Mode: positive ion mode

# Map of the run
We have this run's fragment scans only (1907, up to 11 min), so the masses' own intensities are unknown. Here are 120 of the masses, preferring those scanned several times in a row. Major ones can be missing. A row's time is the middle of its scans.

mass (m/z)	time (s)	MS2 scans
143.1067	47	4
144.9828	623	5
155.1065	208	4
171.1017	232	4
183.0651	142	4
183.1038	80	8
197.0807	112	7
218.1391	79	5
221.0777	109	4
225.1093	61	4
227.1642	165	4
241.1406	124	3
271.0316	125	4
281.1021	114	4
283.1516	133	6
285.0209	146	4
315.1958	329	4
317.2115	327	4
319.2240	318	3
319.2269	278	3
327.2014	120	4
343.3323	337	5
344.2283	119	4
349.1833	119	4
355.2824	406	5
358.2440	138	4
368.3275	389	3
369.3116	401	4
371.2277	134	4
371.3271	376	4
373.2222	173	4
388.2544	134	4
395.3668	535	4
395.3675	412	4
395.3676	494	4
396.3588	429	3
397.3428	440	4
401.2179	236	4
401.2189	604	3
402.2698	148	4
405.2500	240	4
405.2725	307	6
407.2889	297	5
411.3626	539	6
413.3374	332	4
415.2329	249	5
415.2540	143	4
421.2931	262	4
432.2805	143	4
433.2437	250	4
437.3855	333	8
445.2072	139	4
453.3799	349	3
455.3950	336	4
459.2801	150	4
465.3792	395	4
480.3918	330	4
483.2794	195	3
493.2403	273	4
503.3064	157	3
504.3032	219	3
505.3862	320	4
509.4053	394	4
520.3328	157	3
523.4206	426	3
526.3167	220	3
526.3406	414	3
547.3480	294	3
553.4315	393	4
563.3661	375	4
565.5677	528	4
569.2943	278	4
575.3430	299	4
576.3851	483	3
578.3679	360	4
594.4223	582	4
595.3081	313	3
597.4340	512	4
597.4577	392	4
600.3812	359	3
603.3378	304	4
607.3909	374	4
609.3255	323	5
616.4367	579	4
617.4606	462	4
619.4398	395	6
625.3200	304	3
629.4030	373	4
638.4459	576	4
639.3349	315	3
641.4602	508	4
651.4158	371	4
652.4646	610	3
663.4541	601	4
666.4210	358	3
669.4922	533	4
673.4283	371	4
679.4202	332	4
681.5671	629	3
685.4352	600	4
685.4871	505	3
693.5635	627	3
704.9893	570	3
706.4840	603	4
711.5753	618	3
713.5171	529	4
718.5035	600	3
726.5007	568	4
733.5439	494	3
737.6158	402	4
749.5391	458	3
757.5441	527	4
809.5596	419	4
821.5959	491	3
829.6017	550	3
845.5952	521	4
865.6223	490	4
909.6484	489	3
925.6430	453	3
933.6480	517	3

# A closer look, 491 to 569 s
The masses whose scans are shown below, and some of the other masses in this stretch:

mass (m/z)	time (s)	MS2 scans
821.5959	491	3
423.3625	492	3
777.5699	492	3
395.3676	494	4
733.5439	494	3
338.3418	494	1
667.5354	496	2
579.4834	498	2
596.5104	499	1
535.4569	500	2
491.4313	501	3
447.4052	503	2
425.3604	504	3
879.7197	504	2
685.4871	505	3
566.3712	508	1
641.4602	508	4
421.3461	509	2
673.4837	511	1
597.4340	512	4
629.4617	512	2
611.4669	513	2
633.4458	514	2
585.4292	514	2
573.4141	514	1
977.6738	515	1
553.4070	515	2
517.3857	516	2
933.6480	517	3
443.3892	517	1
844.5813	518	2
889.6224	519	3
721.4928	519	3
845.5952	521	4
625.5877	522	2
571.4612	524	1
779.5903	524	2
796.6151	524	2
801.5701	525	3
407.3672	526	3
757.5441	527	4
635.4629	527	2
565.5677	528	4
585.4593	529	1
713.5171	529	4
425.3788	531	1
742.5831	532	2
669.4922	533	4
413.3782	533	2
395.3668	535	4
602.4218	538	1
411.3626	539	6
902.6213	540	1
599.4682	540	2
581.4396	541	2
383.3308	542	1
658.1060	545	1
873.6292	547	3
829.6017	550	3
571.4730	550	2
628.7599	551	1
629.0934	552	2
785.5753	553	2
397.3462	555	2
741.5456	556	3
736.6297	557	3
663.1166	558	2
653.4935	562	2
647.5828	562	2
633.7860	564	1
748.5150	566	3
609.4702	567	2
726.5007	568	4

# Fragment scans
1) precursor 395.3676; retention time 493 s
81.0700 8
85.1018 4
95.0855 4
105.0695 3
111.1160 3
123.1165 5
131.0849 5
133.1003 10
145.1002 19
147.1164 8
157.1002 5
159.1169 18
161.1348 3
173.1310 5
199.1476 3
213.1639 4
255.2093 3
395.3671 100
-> Ion formula probably C29H47+. Estimated probability 0.88. Class: Steroids and steroid derivatives.
Candidates, with the chance of each:
  Ikshusterol, CCC(CCC(C)C1CCC2C3C(O)C=C4CC(O)CCC4(C)C3CCC12C)C(C)C as [M+H-2H2O]+ (19%)
  Stigmast-4-ene-3,6-diol, CCC(CCC(C)C1CCC2C3CC(O)C4=CC(O)CCC4(C)C3CCC12C)C(C)C as [M+H-2H2O]+ (4%)
  CCC(CCC(C)C1CCC2C3C=CC4=CC=CCC4(C)C3CCC12C)C(C)C as [M+H]+ (4%)
  not listed (73%)
Peak formulas, by exact mass:
  81.0700: C6H9+
  85.1018: C6H13+
  95.0855: C7H11+
  105.0695: C8H9+
  111.1160: C8H15+
  123.1165: C9H15+
  131.0849: C10H11+
  145.1002: C11H13+
  147.1164: C11H15+
  157.1002: C12H13+
  159.1169: C12H15+
  199.1476: C15H19+
  213.1639: C16H21+
  395.3671: C29H47+ precursor

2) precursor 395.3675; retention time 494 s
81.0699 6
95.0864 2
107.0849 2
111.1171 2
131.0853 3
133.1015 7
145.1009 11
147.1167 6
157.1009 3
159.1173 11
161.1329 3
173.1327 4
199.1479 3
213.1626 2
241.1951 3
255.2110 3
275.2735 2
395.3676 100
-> Ion formula probably C29H47+. Estimated probability 0.88. Class: Steroids and steroid derivatives.
Candidates, with the chance of each:
  Ikshusterol, CCC(CCC(C)C1CCC2C3C(O)C=C4CC(O)CCC4(C)C3CCC12C)C(C)C as [M+H-2H2O]+ (19%)
  Stigmast-4-ene-3,6-diol, CCC(CCC(C)C1CCC2C3CC(O)C4=CC(O)CCC4(C)C3CCC12C)C(C)C as [M+H-2H2O]+ (4%)
  CCC(CCC(C)C1CCC2C3C=CC4=CC=CCC4(C)C3CCC12C)C(C)C as [M+H]+ (4%)
  not listed (73%)
Peak formulas, by exact mass:
  81.0699: C6H9+
  95.0864: C7H11+
  107.0849: C8H11+
  111.1171: C8H15+
  131.0853: C10H11+
  145.1009: C11H13+
  147.1167: C11H15+
  157.1009: C12H13+
  159.1173: C12H15+
  161.1329: C12H17+
  173.1327: C13H17+
  199.1479: C15H19+
  241.1951: C18H25+
  255.2110: C19H27+
  275.2735: C20H35+
  395.3676: C29H47+ precursor

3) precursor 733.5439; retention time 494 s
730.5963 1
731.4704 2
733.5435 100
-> Ion formula probably C38H78NaO11+. This ion alone may not settle the call.

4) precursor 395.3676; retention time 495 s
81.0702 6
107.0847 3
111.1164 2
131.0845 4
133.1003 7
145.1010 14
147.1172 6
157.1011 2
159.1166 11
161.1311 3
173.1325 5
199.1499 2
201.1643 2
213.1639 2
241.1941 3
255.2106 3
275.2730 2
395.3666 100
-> Ion formula probably C29H47+. Estimated probability 0.88. Class: Steroids and steroid derivatives.
Candidates, with the chance of each:
  Ikshusterol, CCC(CCC(C)C1CCC2C3C(O)C=C4CC(O)CCC4(C)C3CCC12C)C(C)C as [M+H-2H2O]+ (19%)
  Stigmast-4-ene-3,6-diol, CCC(CCC(C)C1CCC2C3CC(O)C4=CC(O)CCC4(C)C3CCC12C)C(C)C as [M+H-2H2O]+ (4%)
  CCC(CCC(C)C1CCC2C3C=CC4=CC=CCC4(C)C3CCC12C)C(C)C as [M+H]+ (4%)
  not listed (73%)
Peak formulas, by exact mass:
  81.0702: C6H9+
  107.0847: C8H11+
  111.1164: C8H15+
  131.0845: C10H11+
  145.1010: C11H13+
  147.1172: C11H15+
  157.1011: C12H13+
  159.1166: C12H15+
  173.1325: C13H17+
  201.1643: C15H21+
  213.1639: C16H21+
  241.1941: C18H25+
  255.2106: C19H27+
  275.2730: C20H35+
  395.3666: C29H47+ precursor

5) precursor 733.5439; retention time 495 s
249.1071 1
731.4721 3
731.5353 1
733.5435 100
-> Ion formula probably C38H78NaO11+. This ion alone may not settle the call.

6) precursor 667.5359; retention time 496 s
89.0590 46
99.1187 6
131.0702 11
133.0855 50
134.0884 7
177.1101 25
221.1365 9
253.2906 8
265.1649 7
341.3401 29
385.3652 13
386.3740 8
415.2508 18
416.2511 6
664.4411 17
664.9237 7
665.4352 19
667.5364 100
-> C36H75O10+; most likely C36H74O10 as [M+H]+. No structure assigned. Estimated probability 0.79.
Candidates for C36H74O10 [M+H]+, with the chance of each:
  CCCCCCCCCCCCCCCCCCOCCOCCOCCOCCOCCOCCOCCOCCOCCO (40%)
  not listed (60%)
Peak formulas, by exact mass:
  131.0702: C6H11O3+
  265.1649: C12H25O6+
  341.3401: C22H45O2+
  667.5364: C36H75O10+ precursor

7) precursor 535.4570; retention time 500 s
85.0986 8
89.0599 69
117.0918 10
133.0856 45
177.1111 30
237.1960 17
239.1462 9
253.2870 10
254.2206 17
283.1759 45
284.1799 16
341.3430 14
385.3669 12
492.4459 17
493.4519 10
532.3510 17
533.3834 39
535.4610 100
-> Low-mass fragments fit 89.0599 C4H9O2+. Often a marker: 89.0599 (polyethylene glycol unit); isomers are possible. Tentative formulas, best first: C30H63O7+, score 0.15.

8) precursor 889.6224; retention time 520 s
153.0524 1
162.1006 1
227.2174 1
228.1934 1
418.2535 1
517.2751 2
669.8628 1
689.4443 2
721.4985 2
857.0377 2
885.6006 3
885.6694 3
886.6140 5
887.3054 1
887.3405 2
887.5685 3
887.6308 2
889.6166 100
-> Ion formula probably C46H90NaO14+. This scan alone may not settle the call.

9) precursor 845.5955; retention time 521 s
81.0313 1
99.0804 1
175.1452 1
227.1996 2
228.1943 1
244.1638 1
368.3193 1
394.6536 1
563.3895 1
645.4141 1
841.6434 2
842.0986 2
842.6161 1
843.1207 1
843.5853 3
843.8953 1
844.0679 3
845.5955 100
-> Ion formula probably C44H86NaO13+. This scan alone may not settle the call.

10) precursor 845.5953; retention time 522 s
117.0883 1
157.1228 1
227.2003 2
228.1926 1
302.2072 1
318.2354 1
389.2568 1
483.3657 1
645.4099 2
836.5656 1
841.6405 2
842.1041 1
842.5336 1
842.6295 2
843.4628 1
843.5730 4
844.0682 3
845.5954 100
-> Ion formula probably C44H86NaO13+. This scan alone may not settle the call.

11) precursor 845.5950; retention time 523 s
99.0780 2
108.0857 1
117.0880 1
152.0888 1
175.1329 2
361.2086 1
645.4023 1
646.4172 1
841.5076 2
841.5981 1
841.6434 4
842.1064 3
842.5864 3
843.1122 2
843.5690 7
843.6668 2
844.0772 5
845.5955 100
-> Ion formula probably C44H86NaO13+. This scan alone may not settle the call.

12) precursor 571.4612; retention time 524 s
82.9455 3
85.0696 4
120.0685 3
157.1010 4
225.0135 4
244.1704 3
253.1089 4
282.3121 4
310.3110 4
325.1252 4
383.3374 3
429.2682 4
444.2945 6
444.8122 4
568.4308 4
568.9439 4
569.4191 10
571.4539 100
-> Low-mass fragments fit 157.1010 C12H13+.

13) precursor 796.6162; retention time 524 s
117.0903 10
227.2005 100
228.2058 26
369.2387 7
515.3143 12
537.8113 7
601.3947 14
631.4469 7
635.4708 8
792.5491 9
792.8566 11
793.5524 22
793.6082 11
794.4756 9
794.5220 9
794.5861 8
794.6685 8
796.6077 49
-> Tentatively CCCCCCCCCCCC(=O)OCCOCCOCCOCCOCCOCCOCCOCCOCCOC(=O)CCCCCCCCCCC or a related isomer (C42H82O12, [M+NH4]+). Estimated probability 0.68. Class: Glycerolipids. This scan alone may not settle the call.
Peak formulas, by exact mass:
  117.0903: C6H13O2+
  227.2005: C14H27O2+
  635.4708: C34H67O10+
  796.6077: C42H86NO12+ precursor

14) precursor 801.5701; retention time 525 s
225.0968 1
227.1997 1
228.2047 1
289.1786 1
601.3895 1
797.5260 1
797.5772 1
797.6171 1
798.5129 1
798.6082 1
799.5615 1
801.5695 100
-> Elutes with scan 13, and together they fit one molecule, C42H82O12, as [M+NH4]+ there and [M+Na]+ here. So this ion is probably C42H82NaO12+.

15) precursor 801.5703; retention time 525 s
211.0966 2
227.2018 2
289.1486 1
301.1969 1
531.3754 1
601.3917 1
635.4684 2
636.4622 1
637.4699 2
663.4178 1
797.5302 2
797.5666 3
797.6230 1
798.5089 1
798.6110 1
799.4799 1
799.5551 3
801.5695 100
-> Elutes with scan 13, and the two masses fit one molecule, C42H82O12, as [M+NH4]+ there and [M+Na]+ here. So this ion is probably C42H82NaO12+.

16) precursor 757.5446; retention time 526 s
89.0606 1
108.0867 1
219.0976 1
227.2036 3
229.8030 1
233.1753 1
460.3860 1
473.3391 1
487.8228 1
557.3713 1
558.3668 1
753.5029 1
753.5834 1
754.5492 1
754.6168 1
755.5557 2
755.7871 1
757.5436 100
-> Ion formula probably C40H78NaO11+. This ion alone may not settle the call.

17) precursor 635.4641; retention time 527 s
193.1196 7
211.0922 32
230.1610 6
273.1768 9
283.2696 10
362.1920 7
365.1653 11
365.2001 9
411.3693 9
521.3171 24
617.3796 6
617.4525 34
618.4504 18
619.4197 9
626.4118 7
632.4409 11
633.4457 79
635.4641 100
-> Ion formula probably C41H63O5+. This scan alone may not settle the call.

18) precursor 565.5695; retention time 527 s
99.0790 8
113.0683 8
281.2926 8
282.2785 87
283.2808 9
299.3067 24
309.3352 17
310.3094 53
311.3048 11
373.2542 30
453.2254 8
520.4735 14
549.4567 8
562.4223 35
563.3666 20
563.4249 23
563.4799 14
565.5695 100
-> Tentatively N-[2-(hexadecanoylamino)ethyl]octadecanamide, CCCCCCCCCCCCCCCCCC(=O)NCCNC(=O)CCCCCCCCCCCCCCC or a related isomer (C36H72N2O2, [M+H]+). This scan alone may not settle the call. Estimated probability 0.67.
Peak formulas, by exact mass:
  282.2785: C18H36NO+
  299.3067: C18H39N2O+
  310.3094: C20H40NO+
  311.3048: C19H39N2O+
  565.5695: C36H73N2O2+ precursor

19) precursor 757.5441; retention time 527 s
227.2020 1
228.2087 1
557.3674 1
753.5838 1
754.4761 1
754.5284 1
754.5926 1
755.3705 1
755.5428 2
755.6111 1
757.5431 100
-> Ion formula probably C40H78NaO11+. This ion alone may not settle the call.

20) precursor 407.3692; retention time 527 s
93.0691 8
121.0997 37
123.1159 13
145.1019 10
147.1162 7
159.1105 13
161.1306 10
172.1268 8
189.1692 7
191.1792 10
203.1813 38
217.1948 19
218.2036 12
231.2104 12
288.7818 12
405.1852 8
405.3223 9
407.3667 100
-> Composition C30H47+; not identified further. This scan alone may not settle the call.

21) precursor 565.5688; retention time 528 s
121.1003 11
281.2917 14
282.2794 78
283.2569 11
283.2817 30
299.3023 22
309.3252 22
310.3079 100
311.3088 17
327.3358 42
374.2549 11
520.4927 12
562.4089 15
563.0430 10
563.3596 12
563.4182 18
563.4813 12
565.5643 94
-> Composition C36H73N2O2+; not identified further. This scan alone may not settle the call.

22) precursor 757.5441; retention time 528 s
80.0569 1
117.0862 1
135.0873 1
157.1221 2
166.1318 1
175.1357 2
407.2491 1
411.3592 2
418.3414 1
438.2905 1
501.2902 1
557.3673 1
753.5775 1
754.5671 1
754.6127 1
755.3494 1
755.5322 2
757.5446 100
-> Ion formula probably C40H78NaO11+. This ion alone may not settle the call.

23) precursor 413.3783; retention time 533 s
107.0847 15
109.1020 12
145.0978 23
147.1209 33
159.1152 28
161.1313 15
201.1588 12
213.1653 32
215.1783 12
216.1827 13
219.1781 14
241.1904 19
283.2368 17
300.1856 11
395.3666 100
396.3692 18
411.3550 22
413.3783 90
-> Composition C29H49O+; not identified further.

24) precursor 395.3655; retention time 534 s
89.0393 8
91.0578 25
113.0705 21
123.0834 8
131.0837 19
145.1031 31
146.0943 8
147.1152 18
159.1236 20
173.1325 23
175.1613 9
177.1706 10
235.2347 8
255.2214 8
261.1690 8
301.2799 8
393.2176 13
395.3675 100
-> Ion formula probably C29H47+. This scan alone may not settle the call. Much of the strong signal is not assigned to this ion.

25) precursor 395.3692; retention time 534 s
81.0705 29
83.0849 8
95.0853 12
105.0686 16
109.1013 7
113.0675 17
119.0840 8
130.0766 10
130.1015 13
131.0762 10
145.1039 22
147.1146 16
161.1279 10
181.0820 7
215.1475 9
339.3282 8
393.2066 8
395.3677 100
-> Ion formula probably C29H47+. This scan alone may not settle the call.

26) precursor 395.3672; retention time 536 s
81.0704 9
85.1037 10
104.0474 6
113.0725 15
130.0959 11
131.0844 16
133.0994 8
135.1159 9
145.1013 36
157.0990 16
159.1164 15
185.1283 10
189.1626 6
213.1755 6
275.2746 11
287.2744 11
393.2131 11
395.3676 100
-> Composition C29H47+; not identified further.

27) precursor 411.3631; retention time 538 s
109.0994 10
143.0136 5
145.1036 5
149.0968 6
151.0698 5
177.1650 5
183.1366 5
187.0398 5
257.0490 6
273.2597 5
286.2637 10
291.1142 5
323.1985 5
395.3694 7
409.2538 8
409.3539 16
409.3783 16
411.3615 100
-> Ion formula probably C29H47O+. This scan alone may not settle the call.

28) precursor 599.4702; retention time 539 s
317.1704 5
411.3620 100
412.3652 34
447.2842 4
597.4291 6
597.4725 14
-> Ion formula probably C38H63O5+. This scan alone may not settle the call. Estimated probability 0.88.
Peak formulas, by exact mass:
  411.3620: C29H47O+

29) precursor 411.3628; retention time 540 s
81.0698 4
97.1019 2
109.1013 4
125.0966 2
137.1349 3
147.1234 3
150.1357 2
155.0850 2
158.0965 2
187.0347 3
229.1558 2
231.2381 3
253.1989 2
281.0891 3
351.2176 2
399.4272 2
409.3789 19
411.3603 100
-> Ion formula probably C29H47O+. This scan alone may not settle the call.

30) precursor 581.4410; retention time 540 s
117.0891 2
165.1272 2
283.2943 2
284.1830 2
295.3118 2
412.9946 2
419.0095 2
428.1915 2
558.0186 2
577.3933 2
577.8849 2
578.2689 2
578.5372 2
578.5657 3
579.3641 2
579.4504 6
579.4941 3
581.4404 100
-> Low-mass fragments fit 165.1272 C11H17O+.

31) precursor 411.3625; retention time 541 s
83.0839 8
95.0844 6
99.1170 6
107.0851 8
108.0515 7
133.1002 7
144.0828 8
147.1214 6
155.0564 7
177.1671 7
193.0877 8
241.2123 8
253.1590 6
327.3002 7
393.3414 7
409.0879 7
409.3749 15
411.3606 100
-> Composition C29H47O+; not identified further. This scan alone may not settle the call.

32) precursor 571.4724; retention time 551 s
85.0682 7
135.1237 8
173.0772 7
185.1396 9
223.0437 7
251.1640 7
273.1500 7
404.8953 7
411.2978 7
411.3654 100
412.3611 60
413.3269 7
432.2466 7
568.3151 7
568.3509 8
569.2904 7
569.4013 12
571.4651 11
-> Ion formula probably C37H63O4+. This scan alone may not settle the call.

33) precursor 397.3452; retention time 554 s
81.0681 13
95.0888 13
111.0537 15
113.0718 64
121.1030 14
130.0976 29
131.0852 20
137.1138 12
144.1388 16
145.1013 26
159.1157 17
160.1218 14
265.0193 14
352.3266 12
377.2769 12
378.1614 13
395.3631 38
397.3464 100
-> Ion formula probably C28H45O+. This scan alone may not settle the call.

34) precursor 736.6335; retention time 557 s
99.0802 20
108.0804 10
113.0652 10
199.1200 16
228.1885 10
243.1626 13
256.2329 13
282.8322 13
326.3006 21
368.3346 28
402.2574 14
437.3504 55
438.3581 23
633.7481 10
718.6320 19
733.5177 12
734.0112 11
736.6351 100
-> Low-mass fragments fit 108.0804 C7H10N+, 99.0802 C6H11O+.

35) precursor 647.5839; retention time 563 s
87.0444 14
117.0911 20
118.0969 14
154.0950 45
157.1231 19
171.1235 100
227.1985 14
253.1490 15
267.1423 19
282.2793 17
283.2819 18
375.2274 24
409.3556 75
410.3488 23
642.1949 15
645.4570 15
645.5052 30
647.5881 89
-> Low-mass fragments fit 171.1235 C7H15N4O+, 118.0969 C4H12N3O+, 117.0911 C6H13O2+, 87.0444 C4H7O2+.

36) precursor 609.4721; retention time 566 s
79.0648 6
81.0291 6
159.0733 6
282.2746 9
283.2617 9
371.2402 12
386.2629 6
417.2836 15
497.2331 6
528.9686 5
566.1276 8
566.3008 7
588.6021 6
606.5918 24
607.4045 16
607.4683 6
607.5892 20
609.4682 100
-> Not annotated.

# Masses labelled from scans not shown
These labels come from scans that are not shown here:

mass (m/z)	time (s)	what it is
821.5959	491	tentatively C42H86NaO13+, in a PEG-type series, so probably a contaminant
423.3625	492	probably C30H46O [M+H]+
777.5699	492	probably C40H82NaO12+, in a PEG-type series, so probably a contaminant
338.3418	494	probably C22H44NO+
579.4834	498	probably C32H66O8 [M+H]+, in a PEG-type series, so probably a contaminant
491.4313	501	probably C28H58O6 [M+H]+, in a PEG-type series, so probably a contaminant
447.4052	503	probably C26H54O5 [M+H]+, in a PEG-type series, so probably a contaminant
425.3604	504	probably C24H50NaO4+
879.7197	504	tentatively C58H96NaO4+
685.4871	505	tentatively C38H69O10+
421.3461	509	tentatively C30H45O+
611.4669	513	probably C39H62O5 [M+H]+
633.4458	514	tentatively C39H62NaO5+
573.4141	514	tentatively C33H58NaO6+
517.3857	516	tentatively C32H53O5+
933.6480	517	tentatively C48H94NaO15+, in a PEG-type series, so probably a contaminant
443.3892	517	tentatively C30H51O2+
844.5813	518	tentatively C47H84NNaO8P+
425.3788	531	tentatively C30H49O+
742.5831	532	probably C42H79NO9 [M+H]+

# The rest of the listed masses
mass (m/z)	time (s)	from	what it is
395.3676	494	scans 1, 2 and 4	tentatively C29H47+
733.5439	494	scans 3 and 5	tentatively C38H78NaO11+, in a PEG-type series, so probably a contaminant
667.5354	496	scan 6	probably C36H74O10 [M+H]+
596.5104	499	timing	probably [M+NH4]+ of the molecule that gives 579.4834 (C32H66O8), in a PEG-type series, so probably a contaminant
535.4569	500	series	probably an ethoxylated polymer, one of a series 44.026 Da apart in neutral mass
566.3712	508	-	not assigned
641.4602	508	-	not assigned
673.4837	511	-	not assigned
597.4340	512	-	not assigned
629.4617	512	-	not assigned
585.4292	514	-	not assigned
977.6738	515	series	probably an ethoxylated polymer, one of a series 44.026 Da apart in neutral mass
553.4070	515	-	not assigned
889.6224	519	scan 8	tentatively C46H90NaO14+, in a PEG-type series, so probably a contaminant
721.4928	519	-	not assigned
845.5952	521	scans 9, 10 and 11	tentatively C44H86NaO13+, in a PEG-type series, so probably a contaminant
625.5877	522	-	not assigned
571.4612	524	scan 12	not assigned
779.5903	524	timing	probably [M+H]+ of the molecule that gives 796.6151 (C42H82O12), usually a lab contaminant
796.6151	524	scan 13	tentatively CCCCCCCCCCCC(=O)OCCOCCOCCOCCOCCOCCOCCOCCOCCOC(=O)CCCCCCCCCCC or an isomer, C42H82O12 [M+NH4]+, usually a lab contaminant
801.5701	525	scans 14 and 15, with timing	probably [M+Na]+ of the molecule that gives 796.6151 (C42H82O12), usually a lab contaminant
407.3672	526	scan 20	probably C30H47+
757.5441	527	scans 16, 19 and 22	tentatively C40H78NaO11+, in a PEG-type series, so probably a contaminant
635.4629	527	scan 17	tentatively C41H63O5+
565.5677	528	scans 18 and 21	tentatively N-[2-(hexadecanoylamino)ethyl]octadecanamide or an isomer, C36H72N2O2 [M+H]+, usually a lab contaminant
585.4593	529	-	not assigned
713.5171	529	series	probably an ethoxylated polymer, one of a series 44.026 Da apart in neutral mass
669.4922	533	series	probably an ethoxylated polymer, one of a series 44.026 Da apart in neutral mass
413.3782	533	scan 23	probably C29H49O+
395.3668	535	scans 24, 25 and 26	tentatively C29H47+ (the spectrum may be mixed)
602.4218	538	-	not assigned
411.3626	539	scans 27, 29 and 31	tentatively C29H47O+
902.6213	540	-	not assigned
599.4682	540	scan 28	tentatively C38H63O5+
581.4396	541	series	probably an ethoxylated polymer, one of a series 44.026 Da apart in neutral mass
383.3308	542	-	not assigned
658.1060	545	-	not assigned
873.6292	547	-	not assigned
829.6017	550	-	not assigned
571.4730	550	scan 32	tentatively C37H63O4+
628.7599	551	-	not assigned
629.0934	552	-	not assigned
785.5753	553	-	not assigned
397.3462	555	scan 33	tentatively C28H45O+
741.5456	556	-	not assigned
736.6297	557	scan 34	not assigned
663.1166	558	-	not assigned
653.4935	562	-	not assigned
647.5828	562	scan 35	not assigned
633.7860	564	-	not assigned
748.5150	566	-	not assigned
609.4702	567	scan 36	not assigned
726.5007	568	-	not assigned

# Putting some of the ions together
- At 498 s, 2 masses probably come from one molecule, C32H66O8, in a PEG-type series, so probably a contaminant: 579.4834 [M+H]+ and 596.5104 [M+NH4]+.
- At 524 s, 3 masses probably come from one molecule, tentatively CCCCCCCCCCCC(=O)OCCOCCOCCOCCOCCOCCOCCOCCOCCOC(=O)CCCCCCCCCCC or an isomer (C42H82O12), usually a lab contaminant: 796.6151 [M+NH4]+, 779.5903 [M+H]+ and 801.5701 [M+Na]+.